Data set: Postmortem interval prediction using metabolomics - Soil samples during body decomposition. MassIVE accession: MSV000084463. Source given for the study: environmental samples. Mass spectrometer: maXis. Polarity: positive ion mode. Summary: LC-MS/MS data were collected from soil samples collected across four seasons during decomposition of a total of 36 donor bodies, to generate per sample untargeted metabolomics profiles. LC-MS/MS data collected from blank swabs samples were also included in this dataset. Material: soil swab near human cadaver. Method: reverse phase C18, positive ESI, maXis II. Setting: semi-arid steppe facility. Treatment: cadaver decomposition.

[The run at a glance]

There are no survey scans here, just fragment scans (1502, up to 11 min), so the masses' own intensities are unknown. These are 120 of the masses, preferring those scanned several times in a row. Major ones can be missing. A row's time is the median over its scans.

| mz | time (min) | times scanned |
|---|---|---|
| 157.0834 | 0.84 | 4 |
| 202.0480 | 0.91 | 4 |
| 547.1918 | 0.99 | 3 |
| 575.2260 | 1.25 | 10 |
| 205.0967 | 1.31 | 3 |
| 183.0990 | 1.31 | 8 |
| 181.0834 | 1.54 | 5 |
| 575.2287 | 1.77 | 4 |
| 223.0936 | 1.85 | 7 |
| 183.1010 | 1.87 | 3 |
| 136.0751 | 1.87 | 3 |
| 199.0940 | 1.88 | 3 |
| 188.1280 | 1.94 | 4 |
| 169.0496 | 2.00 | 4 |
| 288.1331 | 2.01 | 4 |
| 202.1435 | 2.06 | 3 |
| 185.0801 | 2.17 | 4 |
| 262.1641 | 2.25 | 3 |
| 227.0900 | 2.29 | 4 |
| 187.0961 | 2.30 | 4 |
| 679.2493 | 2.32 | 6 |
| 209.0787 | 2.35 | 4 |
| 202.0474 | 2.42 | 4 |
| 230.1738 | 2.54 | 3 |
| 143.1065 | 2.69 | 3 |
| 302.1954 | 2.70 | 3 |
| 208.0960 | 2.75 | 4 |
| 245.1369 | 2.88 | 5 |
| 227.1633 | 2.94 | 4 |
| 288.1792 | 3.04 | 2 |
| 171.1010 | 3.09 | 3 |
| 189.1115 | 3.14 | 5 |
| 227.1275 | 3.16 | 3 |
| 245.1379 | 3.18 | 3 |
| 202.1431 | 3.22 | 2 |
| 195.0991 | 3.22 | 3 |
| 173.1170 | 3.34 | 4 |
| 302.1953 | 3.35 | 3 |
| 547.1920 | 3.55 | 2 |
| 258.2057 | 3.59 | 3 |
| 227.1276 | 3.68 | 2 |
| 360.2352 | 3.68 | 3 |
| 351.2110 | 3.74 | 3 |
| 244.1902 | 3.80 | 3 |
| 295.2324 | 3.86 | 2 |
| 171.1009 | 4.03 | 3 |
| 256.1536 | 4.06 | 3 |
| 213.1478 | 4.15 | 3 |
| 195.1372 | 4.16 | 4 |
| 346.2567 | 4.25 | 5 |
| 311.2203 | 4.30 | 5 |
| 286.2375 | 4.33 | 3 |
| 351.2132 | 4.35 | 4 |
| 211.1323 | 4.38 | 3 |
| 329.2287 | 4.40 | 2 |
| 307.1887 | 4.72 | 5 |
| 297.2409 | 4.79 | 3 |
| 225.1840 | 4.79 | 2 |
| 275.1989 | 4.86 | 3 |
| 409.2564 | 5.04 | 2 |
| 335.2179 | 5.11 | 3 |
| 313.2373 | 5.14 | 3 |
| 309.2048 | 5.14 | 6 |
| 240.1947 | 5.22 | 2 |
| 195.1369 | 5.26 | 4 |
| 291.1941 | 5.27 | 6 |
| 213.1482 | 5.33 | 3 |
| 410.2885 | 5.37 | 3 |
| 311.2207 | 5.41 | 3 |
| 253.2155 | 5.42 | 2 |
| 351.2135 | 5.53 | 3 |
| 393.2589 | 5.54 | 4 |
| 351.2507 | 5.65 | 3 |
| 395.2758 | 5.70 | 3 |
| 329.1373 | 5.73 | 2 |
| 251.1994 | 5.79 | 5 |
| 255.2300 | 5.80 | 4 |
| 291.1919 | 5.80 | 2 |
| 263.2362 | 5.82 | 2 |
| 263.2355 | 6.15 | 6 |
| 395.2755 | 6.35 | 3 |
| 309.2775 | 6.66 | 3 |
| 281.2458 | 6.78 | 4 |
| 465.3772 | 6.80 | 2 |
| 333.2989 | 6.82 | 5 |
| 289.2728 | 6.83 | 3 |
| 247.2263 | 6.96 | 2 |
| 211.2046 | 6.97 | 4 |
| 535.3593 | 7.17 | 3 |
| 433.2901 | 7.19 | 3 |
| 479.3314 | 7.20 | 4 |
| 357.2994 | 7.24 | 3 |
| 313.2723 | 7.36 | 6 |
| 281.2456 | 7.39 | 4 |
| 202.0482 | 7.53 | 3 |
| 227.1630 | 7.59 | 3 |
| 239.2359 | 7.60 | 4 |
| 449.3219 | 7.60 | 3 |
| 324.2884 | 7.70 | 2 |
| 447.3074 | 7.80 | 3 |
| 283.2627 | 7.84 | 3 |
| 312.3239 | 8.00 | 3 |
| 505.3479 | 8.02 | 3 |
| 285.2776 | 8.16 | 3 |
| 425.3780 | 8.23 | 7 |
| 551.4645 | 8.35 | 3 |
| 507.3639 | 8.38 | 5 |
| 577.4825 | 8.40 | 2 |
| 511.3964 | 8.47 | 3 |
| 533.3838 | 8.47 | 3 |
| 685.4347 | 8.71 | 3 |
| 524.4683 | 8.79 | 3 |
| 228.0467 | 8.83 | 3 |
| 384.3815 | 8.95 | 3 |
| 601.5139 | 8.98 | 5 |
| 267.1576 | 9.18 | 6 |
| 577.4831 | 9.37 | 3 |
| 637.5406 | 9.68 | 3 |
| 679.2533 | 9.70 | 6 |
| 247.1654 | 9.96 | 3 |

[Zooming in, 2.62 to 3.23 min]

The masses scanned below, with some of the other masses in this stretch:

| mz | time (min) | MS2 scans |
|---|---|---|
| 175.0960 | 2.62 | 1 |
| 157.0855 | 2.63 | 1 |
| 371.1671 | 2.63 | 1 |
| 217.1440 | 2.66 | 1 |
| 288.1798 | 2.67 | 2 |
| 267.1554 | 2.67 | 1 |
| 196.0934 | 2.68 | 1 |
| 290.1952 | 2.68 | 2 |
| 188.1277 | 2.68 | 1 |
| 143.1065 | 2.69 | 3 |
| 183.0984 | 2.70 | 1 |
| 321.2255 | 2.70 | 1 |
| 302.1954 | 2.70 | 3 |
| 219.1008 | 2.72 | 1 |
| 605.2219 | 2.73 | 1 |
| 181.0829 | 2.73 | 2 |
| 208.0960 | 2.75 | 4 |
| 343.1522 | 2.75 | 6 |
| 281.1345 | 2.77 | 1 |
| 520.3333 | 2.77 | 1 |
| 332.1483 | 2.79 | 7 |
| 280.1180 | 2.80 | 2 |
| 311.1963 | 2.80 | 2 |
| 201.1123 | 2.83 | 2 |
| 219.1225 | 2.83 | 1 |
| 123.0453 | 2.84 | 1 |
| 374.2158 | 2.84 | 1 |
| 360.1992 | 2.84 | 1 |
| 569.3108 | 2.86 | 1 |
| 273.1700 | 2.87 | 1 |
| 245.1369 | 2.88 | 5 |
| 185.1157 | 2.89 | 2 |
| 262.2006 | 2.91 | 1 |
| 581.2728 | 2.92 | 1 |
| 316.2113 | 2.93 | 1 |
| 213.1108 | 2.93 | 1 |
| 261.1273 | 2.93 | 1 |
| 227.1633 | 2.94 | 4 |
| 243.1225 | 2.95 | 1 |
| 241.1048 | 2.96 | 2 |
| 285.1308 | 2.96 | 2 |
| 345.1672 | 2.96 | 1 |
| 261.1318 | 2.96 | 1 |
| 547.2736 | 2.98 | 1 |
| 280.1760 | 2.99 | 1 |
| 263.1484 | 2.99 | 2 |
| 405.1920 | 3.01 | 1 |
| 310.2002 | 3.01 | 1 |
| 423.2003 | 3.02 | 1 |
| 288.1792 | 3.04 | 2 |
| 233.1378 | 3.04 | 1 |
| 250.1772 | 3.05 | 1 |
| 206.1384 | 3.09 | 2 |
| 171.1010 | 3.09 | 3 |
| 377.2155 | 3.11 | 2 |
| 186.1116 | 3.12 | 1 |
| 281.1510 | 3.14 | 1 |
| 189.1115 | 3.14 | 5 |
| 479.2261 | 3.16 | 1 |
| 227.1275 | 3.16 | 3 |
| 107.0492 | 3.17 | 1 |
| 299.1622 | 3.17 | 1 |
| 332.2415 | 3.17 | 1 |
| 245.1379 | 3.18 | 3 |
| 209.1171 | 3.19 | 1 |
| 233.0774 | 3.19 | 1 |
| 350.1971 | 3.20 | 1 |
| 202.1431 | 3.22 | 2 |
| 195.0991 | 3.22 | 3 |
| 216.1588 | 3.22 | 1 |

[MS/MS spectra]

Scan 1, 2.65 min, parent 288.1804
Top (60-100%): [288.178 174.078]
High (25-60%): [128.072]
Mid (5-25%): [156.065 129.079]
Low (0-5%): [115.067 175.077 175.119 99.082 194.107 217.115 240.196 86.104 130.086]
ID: Ion formula C14H26NO5+; adduct and structure open. This scan alone may not settle the call.

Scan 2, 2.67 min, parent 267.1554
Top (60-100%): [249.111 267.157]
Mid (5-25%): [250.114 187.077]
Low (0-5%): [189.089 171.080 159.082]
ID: Best ion formula, uncertain: C15H23O4+. This scan alone may not settle the call. Much of the strong signal is not assigned to this ion.

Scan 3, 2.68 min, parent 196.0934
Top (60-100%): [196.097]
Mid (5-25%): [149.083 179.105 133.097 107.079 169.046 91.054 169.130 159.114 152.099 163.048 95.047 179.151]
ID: Best ion formula, uncertain: C8H15NNaO3+. This ion alone may not settle the call.

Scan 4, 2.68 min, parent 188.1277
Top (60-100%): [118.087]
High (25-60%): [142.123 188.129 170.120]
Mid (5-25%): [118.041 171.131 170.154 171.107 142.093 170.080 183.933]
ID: Likely formula C9H17NO3 ([M+H]+, ion C9H18NO3+). Estimated probability 0.91. Likely class: Carboxylic acids and derivatives. This scan alone may not settle the call.
Annotated peaks:
  m/z 118.087 C5H12NO2+
  m/z 142.123 C8H16NO+
  m/z 188.129 C9H18NO3+ (precursor)

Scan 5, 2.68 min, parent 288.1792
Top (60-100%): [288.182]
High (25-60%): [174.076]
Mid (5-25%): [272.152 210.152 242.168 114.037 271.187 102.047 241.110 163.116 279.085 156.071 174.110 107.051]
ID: Ion formula C14H26NO5+; adduct and structure open. This scan alone may not settle the call.

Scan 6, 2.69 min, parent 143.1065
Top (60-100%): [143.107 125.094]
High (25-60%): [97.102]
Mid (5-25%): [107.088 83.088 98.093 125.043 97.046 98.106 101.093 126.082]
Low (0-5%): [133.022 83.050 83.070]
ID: Likely formula C8H14O2 ([M+H]+, ion C8H15O2+). This scan alone may not settle the call. Estimated probability 0.92.
Annotated peaks:
  m/z 83.050 C5H7O+
  m/z 97.102 C7H13+
  m/z 125.094 C8H13O+
  m/z 143.107 C8H15O2+ (precursor)
Chance of each structure for C8H14O2 [M+H]+:
  0.09 gamma-Octanolactone, CCCCC1CCC(=O)O1
  0.04 3,6-Octanedione, CCC(=O)CCC(=O)CC
  0.03 6-methylheptane-2,5-dione, CC(=O)CCC(=O)C(C)C
  0.03 3-methylheptane-2,6-dione, CC(=O)CCC(C)C(C)=O
  0.03 2,5-Octanedione, CCCC(=O)CCC(C)=O
  0.78 something else

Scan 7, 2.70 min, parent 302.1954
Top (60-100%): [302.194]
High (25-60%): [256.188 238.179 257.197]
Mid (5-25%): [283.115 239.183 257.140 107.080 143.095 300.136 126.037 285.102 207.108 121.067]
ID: Best ion formula, uncertain: C15H28NO5+. Estimated probability 0.62.
Annotated peaks:
  m/z 238.179 C14H24NO2+
  m/z 256.188 C14H26NO3+
  m/z 257.140 C13H21O5+

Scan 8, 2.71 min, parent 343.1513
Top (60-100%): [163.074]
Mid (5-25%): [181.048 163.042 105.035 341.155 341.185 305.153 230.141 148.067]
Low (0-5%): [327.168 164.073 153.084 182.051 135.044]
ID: Likely Di(propylene glycol) dibenzoate, CC(COCC(C)OC(=O)c1ccccc1)OC(=O)c1ccccc1 (C20H22O5, [M+H]+). Estimated probability 0.83.
Annotated peaks:
  m/z 105.035 C7H5O+ benzoyl
  m/z 135.044 C8H7O2+
  m/z 163.074 C10H11O2+ (*CC(C)OC(=O)c1ccccc1)
  m/z 181.048 C9H9O4+
Chance of each structure for C20H22O5 [M+H]+:
  0.83 Di(propylene glycol) dibenzoate, CC(COCC(C)OC(=O)c1ccccc1)OC(=O)c1ccccc1
  0.17 something else

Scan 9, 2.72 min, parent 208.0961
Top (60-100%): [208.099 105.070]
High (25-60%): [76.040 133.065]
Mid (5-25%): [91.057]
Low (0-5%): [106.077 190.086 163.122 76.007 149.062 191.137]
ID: C11H13NO3, [M+H]+: Phenylpropionylglycine or an isomer (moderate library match). O=C(O)CNC(=O)CCc1ccccc1.
Annotated peaks:
  m/z 76.040 C2H6NO2+
  m/z 105.070 C8H9+
  m/z 133.065 C9H9O+
  m/z 208.099 C11H14NO3+ (precursor)

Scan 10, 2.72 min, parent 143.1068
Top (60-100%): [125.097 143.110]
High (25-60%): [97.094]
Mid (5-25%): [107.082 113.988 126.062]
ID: Mass differences fit H2O to 125.097. Candidate ion formulas, none certain: C8H15O2+ 0.69. The first would be C8H14O2 as [M+H]+. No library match.

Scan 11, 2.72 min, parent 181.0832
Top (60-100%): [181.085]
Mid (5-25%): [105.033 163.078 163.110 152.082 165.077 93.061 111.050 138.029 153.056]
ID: Best ion formula, uncertain: C10H13O3+. This ion alone may not settle the call.

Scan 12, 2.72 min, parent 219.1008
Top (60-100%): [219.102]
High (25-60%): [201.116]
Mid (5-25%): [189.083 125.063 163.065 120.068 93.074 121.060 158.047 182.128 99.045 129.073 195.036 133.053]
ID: Best ion formula, uncertain: C13H15O3+. This scan alone may not settle the call. Much of the strong signal is not assigned to this ion.

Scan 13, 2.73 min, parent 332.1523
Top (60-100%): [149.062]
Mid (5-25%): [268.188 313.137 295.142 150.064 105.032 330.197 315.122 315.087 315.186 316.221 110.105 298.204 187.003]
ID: Best ion formula, uncertain: C18H22NO5+. This scan alone may not settle the call. Much of the strong signal is not assigned to this ion.

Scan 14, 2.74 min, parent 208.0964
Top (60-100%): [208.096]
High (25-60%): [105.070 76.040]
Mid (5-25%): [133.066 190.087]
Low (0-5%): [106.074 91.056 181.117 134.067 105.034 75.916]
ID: Tentative: Phenylpropionylglycine (C11H13NO3, [M+H]+), O=C(O)CNC(=O)CCc1ccccc1, or a close isomer.
Annotated peaks:
  m/z 76.040 C2H6NO2+
  m/z 91.056 C7H7+
  m/z 105.070 C8H9+
  m/z 133.066 C9H9O+
  m/z 190.087 C11H12NO2+
  m/z 208.096 C11H14NO3+ (precursor)

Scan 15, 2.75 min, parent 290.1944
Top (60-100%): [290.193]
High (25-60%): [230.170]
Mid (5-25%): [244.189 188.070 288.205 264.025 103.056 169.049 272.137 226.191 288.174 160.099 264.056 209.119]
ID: Mass differences fit CH2O2 to 244.189. No confident formula. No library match.

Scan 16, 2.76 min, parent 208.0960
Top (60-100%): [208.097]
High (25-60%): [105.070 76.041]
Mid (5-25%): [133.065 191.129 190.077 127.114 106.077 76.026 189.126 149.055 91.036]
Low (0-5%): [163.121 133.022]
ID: Likely formula C11H13NO3 ([M+H]+, ion C11H14NO3+). Estimated probability 0.98. Likely class: Carboxylic acids and derivatives.
Annotated peaks:
  m/z 76.041 C2H6NO2+
  m/z 105.070 C8H9+
  m/z 133.065 C9H9O+
  m/z 208.097 C11H14NO3+ (precursor)
Chance of each structure for C11H13NO3 [M+H]+:
  0.29 Phenylpropionylglycine, O=C(O)CNC(=O)CCc1ccccc1
  0.09 Cc1ccc(CC(=O)NCC(=O)O)cc1
  0.62 something else

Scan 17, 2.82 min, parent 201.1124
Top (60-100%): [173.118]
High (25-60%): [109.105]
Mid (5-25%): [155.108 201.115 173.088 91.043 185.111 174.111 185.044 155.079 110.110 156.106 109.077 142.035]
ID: Best ion formula, uncertain: C10H17O4+. Estimated probability 0.66.
Annotated peaks:
  m/z 155.108 C9H15O2+
  m/z 173.118 C9H17O3+

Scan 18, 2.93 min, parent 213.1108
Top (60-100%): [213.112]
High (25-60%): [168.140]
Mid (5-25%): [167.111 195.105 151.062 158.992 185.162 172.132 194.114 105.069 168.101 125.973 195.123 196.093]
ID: Best ion formula, uncertain: C11H17O4+. This spectrum alone may not be enough to confirm it.

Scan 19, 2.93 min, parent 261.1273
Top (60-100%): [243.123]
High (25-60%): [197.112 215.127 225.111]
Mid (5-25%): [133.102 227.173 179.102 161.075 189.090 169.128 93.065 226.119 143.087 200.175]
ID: Mass differences fit CH2O2 + H2O to 197.112. No confident formula. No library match.

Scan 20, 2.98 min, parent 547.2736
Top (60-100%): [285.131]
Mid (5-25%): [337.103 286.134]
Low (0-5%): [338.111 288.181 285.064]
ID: Likely formula C12H22O6 ([2M+Na]+, ion C24H44NaO12+). Estimated probability 0.93. Likely class: Hydroxy acids and derivatives. This ion alone may not settle the call.

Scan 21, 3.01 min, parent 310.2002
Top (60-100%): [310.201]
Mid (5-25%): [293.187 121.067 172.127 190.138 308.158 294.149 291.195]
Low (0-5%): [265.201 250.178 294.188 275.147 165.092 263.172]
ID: Best ion formula, uncertain: C17H28NO4+.

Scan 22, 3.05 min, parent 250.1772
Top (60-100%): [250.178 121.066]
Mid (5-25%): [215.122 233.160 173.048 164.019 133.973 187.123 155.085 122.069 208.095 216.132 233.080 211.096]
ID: Best ion formula, uncertain: C15H24NO2+. This scan alone may not settle the call. Estimated probability 0.80.
Annotated peaks:
  m/z 121.066 C8H9O+
  m/z 155.085 C12H11+
  m/z 250.178 C15H24NO2+ (precursor)

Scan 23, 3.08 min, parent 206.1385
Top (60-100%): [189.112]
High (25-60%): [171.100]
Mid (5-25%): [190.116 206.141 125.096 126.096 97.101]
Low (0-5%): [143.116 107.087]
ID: Likely Azelaic acid, O=C(O)CCCCCCCC(=O)O (C9H16O4, [M+NH4]+). Estimated probability 0.85. Likely class: Fatty Acyls.
Annotated peaks:
  m/z 97.101 C7H13+
  m/z 125.096 C8H13O+
  m/z 171.100 C9H15O3+
  m/z 189.112 C9H17O4+
  m/z 206.141 C9H20NO4+ (precursor)
Chance of each structure for C9H16O4 [M+NH4]+:
  0.85 Azelaic acid, O=C(O)CCCCCCCC(=O)O
  0.15 something else

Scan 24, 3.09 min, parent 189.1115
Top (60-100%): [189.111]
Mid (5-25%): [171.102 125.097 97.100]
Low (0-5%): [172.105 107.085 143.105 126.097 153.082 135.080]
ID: Comes out with scan 23, and together they fit one molecule, C9H16O4, as [M+NH4]+ there and [M+H]+ here. Level 2: Azelaic acid | C9H16O4 | [M+H]+ | O=C(O)CCCCCCCC(=O)O Shorthand FA 9:1;O2. A positional isomer or stereoisomer could give the same spectrum. (Lipids and lipid-like molecules / Fatty Acyls).
Annotated peaks:
  m/z 97.100 C7H13+
  m/z 107.085 C8H11+
  m/z 125.097 C8H13O+
  m/z 135.080 C9H11O+
  m/z 143.105 C8H15O2+
  m/z 171.102 C9H15O3+
  m/z 189.111 C9H17O4+ (precursor)

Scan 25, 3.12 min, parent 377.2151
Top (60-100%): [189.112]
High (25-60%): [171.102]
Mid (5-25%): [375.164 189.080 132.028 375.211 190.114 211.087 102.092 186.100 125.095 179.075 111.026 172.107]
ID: Appears at about the same time as scan 23, and together they fit one molecule, C9H16O4, as [M+NH4]+ there and [2M+H]+ here. So this ion is probably C18H33O8+.
Annotated peaks:
  m/z 125.095 C8H13O+
  m/z 171.102 C9H15O3+
  m/z 189.112 C9H17O4+

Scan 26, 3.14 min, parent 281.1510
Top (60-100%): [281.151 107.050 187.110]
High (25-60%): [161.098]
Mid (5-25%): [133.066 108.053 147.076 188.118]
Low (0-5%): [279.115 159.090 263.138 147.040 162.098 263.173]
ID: Ion formula C19H21O2+; adduct and structure open. Estimated probability 0.98.
Annotated peaks:
  m/z 107.050 C7H7O+
  m/z 133.066 C9H9O+
  m/z 161.098 C11H13O+
  m/z 187.110 C13H15O+
  m/z 281.151 C19H21O2+ (precursor)

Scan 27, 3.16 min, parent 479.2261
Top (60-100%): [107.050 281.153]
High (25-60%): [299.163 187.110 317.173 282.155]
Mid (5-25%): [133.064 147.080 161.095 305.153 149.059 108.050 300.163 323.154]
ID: [M+H]+ of C25H34O9; a weak lead is OCC1OC(OC(CCc2ccc(O)cc2)CC(O)CCc2ccc(O)cc2)C(O)C(O)C1O or something close to it. Estimated probability 0.51. Likely class: Diarylheptanoids.
Annotated peaks:
  m/z 107.050 C7H7O+
  m/z 133.064 C9H9O+
  m/z 147.080 C10H11O+
  m/z 149.059 C9H9O2+
  m/z 161.095 C11H13O+
  m/z 187.110 C13H15O+
  m/z 281.153 C19H21O2+
  m/z 299.163 C19H23O3+
  m/z 317.173 C19H25O4+
Chance of each structure for C25H34O9 [M+H]+:
  0.32 OCC1OC(OC(CCc2ccc(O)cc2)CC(O)CCc2ccc(O)cc2)C(O)C(O)C1O
  0.04 OCC1OC(OC(CCc2ccc(O)cc2)C(O)CCCc2ccc(O)cc2)C(O)C(O)C1O
  0.64 something else

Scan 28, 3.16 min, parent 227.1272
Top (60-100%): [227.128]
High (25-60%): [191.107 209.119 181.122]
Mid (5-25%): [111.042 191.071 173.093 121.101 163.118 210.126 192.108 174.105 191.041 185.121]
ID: Ion formula C12H19O4+; adduct and structure open. Estimated probability 0.97.
Annotated peaks:
  m/z 111.042 C6H7O2+
  m/z 121.101 C9H13+
  m/z 181.122 C11H17O2+
  m/z 191.107 C12H15O2+
  m/z 209.119 C12H17O3+
  m/z 227.128 C12H19O4+ (precursor)

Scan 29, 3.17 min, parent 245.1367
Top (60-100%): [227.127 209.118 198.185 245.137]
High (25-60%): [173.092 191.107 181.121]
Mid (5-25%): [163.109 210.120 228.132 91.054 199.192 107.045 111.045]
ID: Best ion formula, uncertain: C12H21O5+. Estimated probability 0.54.
Annotated peaks:
  m/z 91.054 C7H7+
  m/z 111.045 C6H7O2+
  m/z 181.121 C11H17O2+
  m/z 191.107 C12H15O2+
  m/z 209.118 C12H17O3+
  m/z 227.127 C12H19O4+
  m/z 245.137 C12H21O5+ (precursor)

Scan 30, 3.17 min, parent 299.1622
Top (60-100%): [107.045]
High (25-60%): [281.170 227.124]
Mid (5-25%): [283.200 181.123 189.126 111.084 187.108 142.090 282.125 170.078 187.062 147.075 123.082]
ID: Ion formula C19H23O3+; adduct and structure open. This scan alone may not settle the call. Much of the strong signal is not assigned to this ion.

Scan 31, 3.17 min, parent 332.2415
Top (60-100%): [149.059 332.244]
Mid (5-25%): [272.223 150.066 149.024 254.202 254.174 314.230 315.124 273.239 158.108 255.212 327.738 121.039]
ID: Likely formula C17H33NO5 ([M+H]+, ion C17H34NO5+). This scan alone may not settle the call. Estimated probability 0.89.
Annotated peaks:
  m/z 149.059 C9H9O2+
  m/z 254.174 C14H24NO3+
  m/z 272.223 C15H30NO3+
  m/z 273.239 C16H33O3+
  m/z 314.230 C17H32NO4+
  m/z 332.244 C17H34NO5+ (precursor)

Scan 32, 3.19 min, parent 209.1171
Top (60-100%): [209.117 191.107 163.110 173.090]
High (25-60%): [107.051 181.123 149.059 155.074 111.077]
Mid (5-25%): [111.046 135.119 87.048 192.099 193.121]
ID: Ion formula C12H17O3+; adduct and structure open.

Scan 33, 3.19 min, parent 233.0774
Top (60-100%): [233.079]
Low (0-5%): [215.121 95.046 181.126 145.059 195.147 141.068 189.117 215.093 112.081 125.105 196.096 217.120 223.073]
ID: Best ion formula, uncertain: C11H14NaO4+. This ion alone may not settle the call.

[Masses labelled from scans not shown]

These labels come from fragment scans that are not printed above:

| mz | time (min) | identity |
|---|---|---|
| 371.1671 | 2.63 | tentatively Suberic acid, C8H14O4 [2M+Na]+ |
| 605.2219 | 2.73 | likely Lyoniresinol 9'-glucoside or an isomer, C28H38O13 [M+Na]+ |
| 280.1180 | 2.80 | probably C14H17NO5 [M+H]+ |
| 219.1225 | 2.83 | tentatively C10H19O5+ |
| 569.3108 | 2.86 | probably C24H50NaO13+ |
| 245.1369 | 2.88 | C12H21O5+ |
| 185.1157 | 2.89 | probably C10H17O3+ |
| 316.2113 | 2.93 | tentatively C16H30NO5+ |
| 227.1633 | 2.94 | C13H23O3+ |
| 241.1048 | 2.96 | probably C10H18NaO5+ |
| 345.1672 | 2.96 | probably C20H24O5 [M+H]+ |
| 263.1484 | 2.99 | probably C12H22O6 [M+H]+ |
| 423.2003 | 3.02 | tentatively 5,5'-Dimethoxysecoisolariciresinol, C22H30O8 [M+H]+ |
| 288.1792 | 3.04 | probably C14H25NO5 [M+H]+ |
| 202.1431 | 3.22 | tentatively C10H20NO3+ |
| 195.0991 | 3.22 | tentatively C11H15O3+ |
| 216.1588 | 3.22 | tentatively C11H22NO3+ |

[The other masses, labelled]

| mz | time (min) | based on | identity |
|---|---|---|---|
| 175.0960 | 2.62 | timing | probably [M+H]+ of the molecule that gives 371.1671 (tentatively Suberic acid) |
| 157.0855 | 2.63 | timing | probably [M+H-H2O]+ of the molecule that gives 371.1671 (tentatively Suberic acid) |
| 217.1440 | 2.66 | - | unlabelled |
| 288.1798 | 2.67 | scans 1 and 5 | probably C14H26NO5+ |
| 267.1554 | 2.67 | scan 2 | tentatively C15H23O4+ (the spectrum may be mixed) |
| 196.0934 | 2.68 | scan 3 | tentatively C8H15NNaO3+ |
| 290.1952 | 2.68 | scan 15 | unlabelled |
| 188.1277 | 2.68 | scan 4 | probably C9H17NO3 [M+H]+ |
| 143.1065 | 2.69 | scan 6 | probably C8H14O2 [M+H]+ |
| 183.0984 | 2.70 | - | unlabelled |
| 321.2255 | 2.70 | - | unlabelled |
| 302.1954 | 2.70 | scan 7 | tentatively C15H28NO5+ |
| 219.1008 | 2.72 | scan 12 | tentatively C13H15O3+ (the spectrum may be mixed) |
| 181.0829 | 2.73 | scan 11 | tentatively C10H13O3+ |
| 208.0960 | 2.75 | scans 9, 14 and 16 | tentatively Phenylpropionylglycine or an isomer, C11H13NO3 [M+H]+ |
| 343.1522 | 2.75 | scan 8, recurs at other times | likely Di(propylene glycol) dibenzoate, C20H22O5 [M+H]+, usually a lab contaminant (perhaps background, or a peak's tail) |
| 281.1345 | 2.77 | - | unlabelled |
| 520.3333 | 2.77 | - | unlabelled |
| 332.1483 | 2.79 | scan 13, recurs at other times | tentatively C18H22NO5+ (the spectrum may be mixed) (perhaps background, or a peak's tail) |
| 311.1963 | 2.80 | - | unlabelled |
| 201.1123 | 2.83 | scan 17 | tentatively C10H17O4+ |
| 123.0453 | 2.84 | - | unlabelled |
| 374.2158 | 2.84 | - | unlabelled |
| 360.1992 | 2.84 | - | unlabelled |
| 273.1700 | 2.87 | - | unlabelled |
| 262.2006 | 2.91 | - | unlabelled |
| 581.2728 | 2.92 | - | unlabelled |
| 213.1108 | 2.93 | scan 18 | tentatively C11H17O4+ |
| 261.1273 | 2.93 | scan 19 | unlabelled |
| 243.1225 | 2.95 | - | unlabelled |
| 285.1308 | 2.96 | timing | probably [M+Na]+ of the molecule that gives 263.1484 (C12H22O6) |
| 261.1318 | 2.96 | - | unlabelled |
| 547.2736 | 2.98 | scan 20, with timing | probably [2M+Na]+ of the molecule that gives 263.1484 (C12H22O6) |
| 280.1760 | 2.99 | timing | probably [M+NH4]+ of the molecule that gives 263.1484 (C12H22O6) |
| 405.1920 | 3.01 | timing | probably [M+H-H2O]+ of the molecule that gives 423.2003 (tentatively 5,5'-Dimethoxysecoisolariciresinol) |
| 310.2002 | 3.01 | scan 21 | tentatively C17H28NO4+ |
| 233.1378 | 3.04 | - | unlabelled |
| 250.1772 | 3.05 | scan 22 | tentatively C15H24NO2+ |
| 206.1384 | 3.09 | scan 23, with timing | probably [M+NH4]+ of the molecule that gives 189.1115 (putatively Azelaic acid) |
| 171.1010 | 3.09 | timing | probably [M+H-H2O]+ of the molecule that gives 189.1115 (putatively Azelaic acid) |
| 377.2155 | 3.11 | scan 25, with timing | probably [2M+H]+ of the molecule that gives 189.1115 (putatively Azelaic acid) |
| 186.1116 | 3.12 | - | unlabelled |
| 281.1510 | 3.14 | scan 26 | C19H21O2+ |
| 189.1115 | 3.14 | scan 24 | putatively Azelaic acid, C9H16O4 [M+H]+ |
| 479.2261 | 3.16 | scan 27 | tentatively OCC1OC(OC(CCc2ccc(O)cc2)CC(O)CCc2ccc(O)cc2)C(O)C(O)C1O or an isomer, C25H34O9 [M+H]+ |
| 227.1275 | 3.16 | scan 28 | C12H19O4+ |
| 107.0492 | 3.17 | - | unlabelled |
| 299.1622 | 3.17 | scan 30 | probably C19H23O3+ (the spectrum may be mixed) |
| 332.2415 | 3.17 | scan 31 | probably C17H33NO5 [M+H]+ |
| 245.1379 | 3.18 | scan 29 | tentatively C12H21O5+ |
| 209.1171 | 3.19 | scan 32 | probably C12H17O3+ |
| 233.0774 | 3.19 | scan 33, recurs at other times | tentatively C11H14NaO4+ (perhaps background, or a peak's tail) |
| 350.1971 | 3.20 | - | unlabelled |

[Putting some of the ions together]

- At 2.63 min, 3 masses probably come from one molecule, tentatively Suberic acid (C8H14O4): 371.1671 [2M+Na]+, 175.0960 [M+H]+ and 157.0855 [M+H-H2O]+.
- At 2.99 min, 4 masses probably come from one molecule, C12H22O6: 263.1484 [M+H]+, 285.1308 [M+Na]+, 280.1760 [M+NH4]+ and 547.2736 [2M+Na]+.
- At 3.02 min, 2 masses probably come from one molecule, tentatively 5,5'-Dimethoxysecoisolariciresinol (C22H30O8): 423.2003 [M+H]+ and 405.1920 [M+H-H2O]+.
- At 3.14 min, 4 masses probably come from one molecule, putatively Azelaic acid (C9H16O4): 189.1115 [M+H]+, 206.1384 [M+NH4]+, 171.1010 [M+H-H2O]+ and 377.2155 [2M+H]+.